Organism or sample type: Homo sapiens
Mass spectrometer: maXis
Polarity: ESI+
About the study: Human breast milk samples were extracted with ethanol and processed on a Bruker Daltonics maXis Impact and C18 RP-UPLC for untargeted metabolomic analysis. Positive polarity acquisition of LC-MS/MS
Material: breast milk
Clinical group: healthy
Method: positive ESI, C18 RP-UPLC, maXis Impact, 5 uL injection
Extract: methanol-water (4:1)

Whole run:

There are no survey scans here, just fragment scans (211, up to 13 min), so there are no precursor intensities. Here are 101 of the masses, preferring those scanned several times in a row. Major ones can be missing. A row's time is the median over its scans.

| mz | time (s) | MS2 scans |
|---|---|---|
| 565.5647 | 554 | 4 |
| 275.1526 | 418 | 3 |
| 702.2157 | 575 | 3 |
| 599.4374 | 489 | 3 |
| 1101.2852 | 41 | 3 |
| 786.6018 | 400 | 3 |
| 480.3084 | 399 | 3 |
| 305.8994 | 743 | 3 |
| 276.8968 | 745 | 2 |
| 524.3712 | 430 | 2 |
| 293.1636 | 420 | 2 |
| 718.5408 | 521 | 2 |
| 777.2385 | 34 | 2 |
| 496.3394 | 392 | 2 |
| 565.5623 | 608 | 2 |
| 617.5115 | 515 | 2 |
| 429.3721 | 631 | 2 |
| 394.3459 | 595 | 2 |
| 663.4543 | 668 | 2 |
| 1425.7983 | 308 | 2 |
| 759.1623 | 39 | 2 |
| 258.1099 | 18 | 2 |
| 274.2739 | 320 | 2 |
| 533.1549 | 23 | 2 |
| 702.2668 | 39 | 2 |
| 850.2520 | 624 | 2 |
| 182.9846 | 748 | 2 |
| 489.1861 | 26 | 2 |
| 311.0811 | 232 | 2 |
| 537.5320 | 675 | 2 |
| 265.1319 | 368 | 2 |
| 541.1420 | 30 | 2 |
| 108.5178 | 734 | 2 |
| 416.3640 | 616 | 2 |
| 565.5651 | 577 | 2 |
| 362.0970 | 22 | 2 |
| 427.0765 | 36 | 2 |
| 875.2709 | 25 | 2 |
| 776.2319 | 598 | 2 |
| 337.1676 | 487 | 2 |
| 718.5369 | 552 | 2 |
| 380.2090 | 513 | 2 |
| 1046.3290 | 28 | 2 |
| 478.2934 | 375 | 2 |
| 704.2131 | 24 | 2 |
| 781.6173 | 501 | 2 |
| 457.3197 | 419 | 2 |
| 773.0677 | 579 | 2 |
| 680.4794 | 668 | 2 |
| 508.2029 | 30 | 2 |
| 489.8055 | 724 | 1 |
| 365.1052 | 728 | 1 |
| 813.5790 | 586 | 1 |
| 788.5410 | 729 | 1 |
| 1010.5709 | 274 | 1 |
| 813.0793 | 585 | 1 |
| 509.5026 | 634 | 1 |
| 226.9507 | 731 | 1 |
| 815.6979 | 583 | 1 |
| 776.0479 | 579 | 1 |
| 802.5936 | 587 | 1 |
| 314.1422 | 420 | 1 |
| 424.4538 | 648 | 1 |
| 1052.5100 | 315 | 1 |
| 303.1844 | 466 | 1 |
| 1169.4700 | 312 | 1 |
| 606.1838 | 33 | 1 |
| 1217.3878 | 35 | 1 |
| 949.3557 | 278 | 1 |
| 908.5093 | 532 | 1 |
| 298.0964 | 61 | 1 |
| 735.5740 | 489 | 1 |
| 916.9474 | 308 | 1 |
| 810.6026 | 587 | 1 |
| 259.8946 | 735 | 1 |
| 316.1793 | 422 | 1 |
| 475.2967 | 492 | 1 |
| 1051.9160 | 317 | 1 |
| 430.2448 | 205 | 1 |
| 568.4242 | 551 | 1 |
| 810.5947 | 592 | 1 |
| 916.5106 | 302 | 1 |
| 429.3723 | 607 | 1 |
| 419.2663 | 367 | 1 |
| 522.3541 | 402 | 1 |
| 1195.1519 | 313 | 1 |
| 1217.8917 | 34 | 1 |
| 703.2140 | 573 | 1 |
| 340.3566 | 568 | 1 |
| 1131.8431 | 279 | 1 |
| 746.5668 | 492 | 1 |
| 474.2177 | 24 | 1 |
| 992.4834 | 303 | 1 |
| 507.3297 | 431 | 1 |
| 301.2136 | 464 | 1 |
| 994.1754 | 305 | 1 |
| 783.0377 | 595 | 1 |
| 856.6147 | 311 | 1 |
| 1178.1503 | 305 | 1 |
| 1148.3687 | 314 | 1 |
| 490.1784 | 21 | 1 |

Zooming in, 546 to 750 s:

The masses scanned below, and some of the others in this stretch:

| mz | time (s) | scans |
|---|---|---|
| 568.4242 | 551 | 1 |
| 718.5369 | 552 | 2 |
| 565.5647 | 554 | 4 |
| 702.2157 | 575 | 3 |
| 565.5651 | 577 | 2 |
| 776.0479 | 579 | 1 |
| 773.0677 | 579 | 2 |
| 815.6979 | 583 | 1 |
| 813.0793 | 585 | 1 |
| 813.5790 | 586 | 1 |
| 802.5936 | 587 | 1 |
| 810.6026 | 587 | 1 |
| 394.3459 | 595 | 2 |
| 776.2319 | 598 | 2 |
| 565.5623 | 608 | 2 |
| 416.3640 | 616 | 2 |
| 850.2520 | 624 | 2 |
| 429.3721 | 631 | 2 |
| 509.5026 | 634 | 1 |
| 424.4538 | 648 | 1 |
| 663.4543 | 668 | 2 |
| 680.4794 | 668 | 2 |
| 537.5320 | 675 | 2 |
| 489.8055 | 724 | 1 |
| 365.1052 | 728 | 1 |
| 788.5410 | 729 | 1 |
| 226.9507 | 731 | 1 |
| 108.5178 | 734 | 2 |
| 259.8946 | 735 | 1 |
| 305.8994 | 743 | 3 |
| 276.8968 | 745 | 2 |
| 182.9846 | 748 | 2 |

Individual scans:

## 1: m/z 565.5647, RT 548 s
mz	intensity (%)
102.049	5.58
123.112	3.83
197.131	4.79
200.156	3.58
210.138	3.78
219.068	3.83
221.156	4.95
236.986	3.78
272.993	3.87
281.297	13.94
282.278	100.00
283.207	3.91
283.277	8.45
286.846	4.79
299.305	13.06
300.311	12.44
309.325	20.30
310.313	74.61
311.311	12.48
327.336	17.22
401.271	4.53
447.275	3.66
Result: Ion formula C36H73N2O2+; adduct and structure open. This scan alone may not settle the call.

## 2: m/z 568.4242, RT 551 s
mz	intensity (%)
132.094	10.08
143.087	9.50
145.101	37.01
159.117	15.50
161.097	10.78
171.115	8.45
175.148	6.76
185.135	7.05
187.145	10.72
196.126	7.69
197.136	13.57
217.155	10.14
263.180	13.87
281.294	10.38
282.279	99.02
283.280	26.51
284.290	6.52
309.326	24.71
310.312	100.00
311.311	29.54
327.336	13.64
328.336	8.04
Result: By mass alone: 159.117 C12H15+, 145.101 C11H13+. No formula scored well. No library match.

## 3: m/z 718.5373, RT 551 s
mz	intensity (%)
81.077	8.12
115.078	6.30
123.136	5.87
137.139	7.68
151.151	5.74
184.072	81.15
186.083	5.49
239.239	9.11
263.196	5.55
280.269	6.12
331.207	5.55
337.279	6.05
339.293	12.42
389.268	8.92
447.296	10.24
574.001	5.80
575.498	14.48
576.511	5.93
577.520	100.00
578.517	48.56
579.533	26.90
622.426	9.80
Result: Ion formula C39H77NO8P+; adduct and structure open. Estimated probability 0.97. Likely class: Glycerophospholipids. This scan alone may not settle the call.
Annotated peaks:
  331.207 C24H27O+
  339.293 C24H37N+•
  389.268 C24H37O4+
  576.511 C33H71NO4P+
  577.520 C37H69O4+
  579.533 C37H71O4+

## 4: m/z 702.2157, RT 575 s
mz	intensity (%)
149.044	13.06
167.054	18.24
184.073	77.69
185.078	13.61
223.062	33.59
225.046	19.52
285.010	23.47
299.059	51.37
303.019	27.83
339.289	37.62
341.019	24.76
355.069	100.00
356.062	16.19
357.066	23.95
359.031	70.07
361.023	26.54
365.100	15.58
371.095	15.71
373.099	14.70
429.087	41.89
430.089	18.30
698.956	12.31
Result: Reads as siloxane background ion. Estimated probability 0.95.

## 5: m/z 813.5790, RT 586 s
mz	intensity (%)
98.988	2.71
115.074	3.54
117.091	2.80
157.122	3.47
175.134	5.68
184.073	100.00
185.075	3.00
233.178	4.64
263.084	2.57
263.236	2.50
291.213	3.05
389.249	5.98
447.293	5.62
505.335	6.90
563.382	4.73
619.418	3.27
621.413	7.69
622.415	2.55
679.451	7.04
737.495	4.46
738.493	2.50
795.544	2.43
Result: Tentative composition C44H82N2O9P+. This scan alone may not settle the call. Estimated probability 0.72.
Annotated peaks:
  184.073 C5H15NO4P+
  389.249 C27H33O2+
  563.382 C28H56N2O7P+

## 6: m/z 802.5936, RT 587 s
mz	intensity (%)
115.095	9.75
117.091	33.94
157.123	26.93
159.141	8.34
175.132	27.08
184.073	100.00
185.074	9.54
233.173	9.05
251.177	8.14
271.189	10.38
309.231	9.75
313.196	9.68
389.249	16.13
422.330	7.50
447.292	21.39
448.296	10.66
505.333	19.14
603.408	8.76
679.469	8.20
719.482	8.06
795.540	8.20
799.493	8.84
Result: Tentatively the lipid PC 36:2;O (C44H84NO9P, [M+H]+). Estimated probability 0.66.
Annotated peaks:
  117.091 C6H13O2+
  157.123 C9H17O2+
  184.073 C5H15NO4P+
  251.177 C12H28O3P+
  313.196 C24H25+
  389.249 C27H33O2+

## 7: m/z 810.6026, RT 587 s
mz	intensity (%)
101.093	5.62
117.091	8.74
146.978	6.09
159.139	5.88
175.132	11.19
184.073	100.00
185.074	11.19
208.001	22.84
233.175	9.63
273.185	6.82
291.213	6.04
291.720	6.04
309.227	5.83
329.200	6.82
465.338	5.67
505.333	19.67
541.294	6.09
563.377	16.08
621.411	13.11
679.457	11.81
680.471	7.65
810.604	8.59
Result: Likely the lipid PC 38:4 (C46H84NO8P, [M+H]+). Estimated probability 0.88.
Annotated peaks:
  117.091 C6H13O2+
  184.073 C5H15NO4P+
  208.001 C5H7NO6P+
  233.175 C12H25O4+
  273.185 C18H25O2+
  505.333 C29H48NO4P+•
  541.294 C28H46O8P+
  679.457 C38H66NO7P+•
  810.604 precursor

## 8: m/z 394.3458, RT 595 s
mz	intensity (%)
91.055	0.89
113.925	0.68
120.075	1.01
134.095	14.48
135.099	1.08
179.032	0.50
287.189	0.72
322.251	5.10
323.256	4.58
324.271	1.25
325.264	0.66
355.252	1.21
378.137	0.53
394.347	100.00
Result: Ion formula C28H44N+; adduct and structure open. This scan alone may not settle the call.

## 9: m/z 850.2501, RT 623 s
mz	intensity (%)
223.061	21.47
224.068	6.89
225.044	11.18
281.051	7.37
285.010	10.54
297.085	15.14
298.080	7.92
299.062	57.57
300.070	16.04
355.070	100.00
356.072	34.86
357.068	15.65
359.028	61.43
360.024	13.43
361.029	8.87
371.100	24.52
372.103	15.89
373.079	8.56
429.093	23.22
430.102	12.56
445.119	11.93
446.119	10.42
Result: Reads as siloxane background ion. Estimated probability 0.95.

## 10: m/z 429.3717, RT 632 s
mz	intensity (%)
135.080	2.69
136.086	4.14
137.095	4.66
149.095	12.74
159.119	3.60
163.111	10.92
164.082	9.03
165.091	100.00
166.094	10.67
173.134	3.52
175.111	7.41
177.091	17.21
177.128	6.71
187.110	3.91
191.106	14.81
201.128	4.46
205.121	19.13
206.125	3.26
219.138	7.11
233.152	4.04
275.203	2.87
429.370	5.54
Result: Ion C29H49O2+, likely [M+H]+ of C29H48O2; structure open. Estimated probability 0.73. Likely class: Prenol lipids.
Annotated peaks:
  149.095 C10H13O+
  165.091 C10H13O2+
  175.111 C12H15O+
  177.091 C11H13O2+
  177.128 C12H17O+
  191.106 C12H15O2+
  201.128 C14H17O+
  205.121 C13H17O2+
  219.138 C14H19O2+
  429.370 precursor

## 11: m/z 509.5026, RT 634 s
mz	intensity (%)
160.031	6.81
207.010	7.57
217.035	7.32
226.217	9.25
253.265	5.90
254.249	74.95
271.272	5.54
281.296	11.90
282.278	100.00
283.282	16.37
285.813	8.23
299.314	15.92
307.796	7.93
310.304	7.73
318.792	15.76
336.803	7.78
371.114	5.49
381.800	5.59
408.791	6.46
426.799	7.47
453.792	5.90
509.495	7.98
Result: Tentative composition C32H65N2O2+. This scan alone may not settle the call. Estimated probability 0.77.
Annotated peaks:
  226.217 C14H28NO+
  254.249 C16H32NO+
  281.296 C18H37N2+
  282.278 C18H36NO+

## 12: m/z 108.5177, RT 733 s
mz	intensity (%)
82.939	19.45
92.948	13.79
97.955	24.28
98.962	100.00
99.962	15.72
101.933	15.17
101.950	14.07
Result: Reads as inorganic or metal-containing ion. Estimated probability 0.80.

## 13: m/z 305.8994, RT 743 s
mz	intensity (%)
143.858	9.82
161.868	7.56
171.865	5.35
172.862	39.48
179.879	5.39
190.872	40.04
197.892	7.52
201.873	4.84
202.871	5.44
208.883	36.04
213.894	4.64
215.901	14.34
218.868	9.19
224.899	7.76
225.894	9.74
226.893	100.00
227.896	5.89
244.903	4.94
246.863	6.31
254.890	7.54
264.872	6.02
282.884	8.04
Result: Reads as inorganic or metal-containing ion. Estimated probability 0.80.

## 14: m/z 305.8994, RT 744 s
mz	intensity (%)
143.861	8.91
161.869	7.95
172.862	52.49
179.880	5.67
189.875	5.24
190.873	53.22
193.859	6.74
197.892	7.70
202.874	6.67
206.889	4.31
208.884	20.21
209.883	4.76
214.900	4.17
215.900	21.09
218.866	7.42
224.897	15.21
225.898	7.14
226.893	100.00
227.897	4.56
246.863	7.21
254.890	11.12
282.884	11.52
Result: Reads as inorganic or metal-containing ion. Estimated probability 0.80.

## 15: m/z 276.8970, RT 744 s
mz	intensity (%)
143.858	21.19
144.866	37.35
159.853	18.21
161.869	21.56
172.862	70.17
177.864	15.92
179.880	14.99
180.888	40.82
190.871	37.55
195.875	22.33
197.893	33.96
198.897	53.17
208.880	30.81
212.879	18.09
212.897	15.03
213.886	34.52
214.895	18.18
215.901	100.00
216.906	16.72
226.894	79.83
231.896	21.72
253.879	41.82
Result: Reads as inorganic or metal-containing ion. Estimated probability 0.80.

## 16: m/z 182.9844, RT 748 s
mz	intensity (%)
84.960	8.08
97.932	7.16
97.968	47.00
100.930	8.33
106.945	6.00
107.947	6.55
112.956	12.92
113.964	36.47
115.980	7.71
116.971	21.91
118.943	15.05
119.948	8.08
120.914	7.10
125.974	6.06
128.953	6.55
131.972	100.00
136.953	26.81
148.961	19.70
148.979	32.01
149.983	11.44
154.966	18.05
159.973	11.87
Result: Reads as inorganic or metal-containing ion. Estimated probability 0.80.

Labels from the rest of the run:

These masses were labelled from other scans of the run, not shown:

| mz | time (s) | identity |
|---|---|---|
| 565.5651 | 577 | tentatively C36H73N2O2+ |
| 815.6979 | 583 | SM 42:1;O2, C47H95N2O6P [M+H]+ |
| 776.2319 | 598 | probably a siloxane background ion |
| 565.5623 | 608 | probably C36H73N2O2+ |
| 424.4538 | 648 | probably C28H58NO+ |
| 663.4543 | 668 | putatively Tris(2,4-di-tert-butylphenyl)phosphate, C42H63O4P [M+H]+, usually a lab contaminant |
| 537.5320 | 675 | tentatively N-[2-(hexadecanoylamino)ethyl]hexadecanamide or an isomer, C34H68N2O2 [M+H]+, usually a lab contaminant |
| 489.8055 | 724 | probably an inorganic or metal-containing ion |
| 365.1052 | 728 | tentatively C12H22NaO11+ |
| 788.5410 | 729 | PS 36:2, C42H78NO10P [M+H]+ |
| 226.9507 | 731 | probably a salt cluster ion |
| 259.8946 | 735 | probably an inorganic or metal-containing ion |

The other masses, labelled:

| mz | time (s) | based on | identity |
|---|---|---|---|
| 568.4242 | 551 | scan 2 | unassigned |
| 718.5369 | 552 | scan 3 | probably C39H77NO8P+ |
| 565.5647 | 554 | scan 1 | probably C36H73N2O2+ |
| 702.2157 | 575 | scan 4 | probably a siloxane background ion |
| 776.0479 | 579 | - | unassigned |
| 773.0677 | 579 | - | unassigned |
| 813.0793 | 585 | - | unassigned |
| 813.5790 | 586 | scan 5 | tentatively C44H82N2O9P+ |
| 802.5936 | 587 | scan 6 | tentatively PC 36:2;O, C44H84NO9P [M+H]+ |
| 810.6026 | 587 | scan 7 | likely PC 38:4, C46H84NO8P [M+H]+ |
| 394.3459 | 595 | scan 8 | probably C28H44N+ |
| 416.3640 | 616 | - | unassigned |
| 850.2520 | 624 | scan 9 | probably a siloxane background ion |
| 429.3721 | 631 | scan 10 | probably C29H48O2 [M+H]+ |
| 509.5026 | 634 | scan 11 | tentatively C32H65N2O2+ |
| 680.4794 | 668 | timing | probably [M+NH4]+ of the molecule that gives 663.4543 (putatively Tris(2,4-di-tert-butylphenyl)phosphate), usually a lab contaminant |
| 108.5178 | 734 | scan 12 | probably an inorganic or metal-containing ion |
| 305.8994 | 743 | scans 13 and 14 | probably an inorganic or metal-containing ion |
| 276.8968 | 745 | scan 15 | probably an inorganic or metal-containing ion |
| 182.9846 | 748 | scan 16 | probably an inorganic or metal-containing ion |

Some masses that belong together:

- At 668 s, 2 masses probably come from one molecule, putatively Tris(2,4-di-tert-butylphenyl)phosphate (C42H63O4P), usually a lab contaminant: 663.4543 [M+H]+ and 680.4794 [M+NH4]+.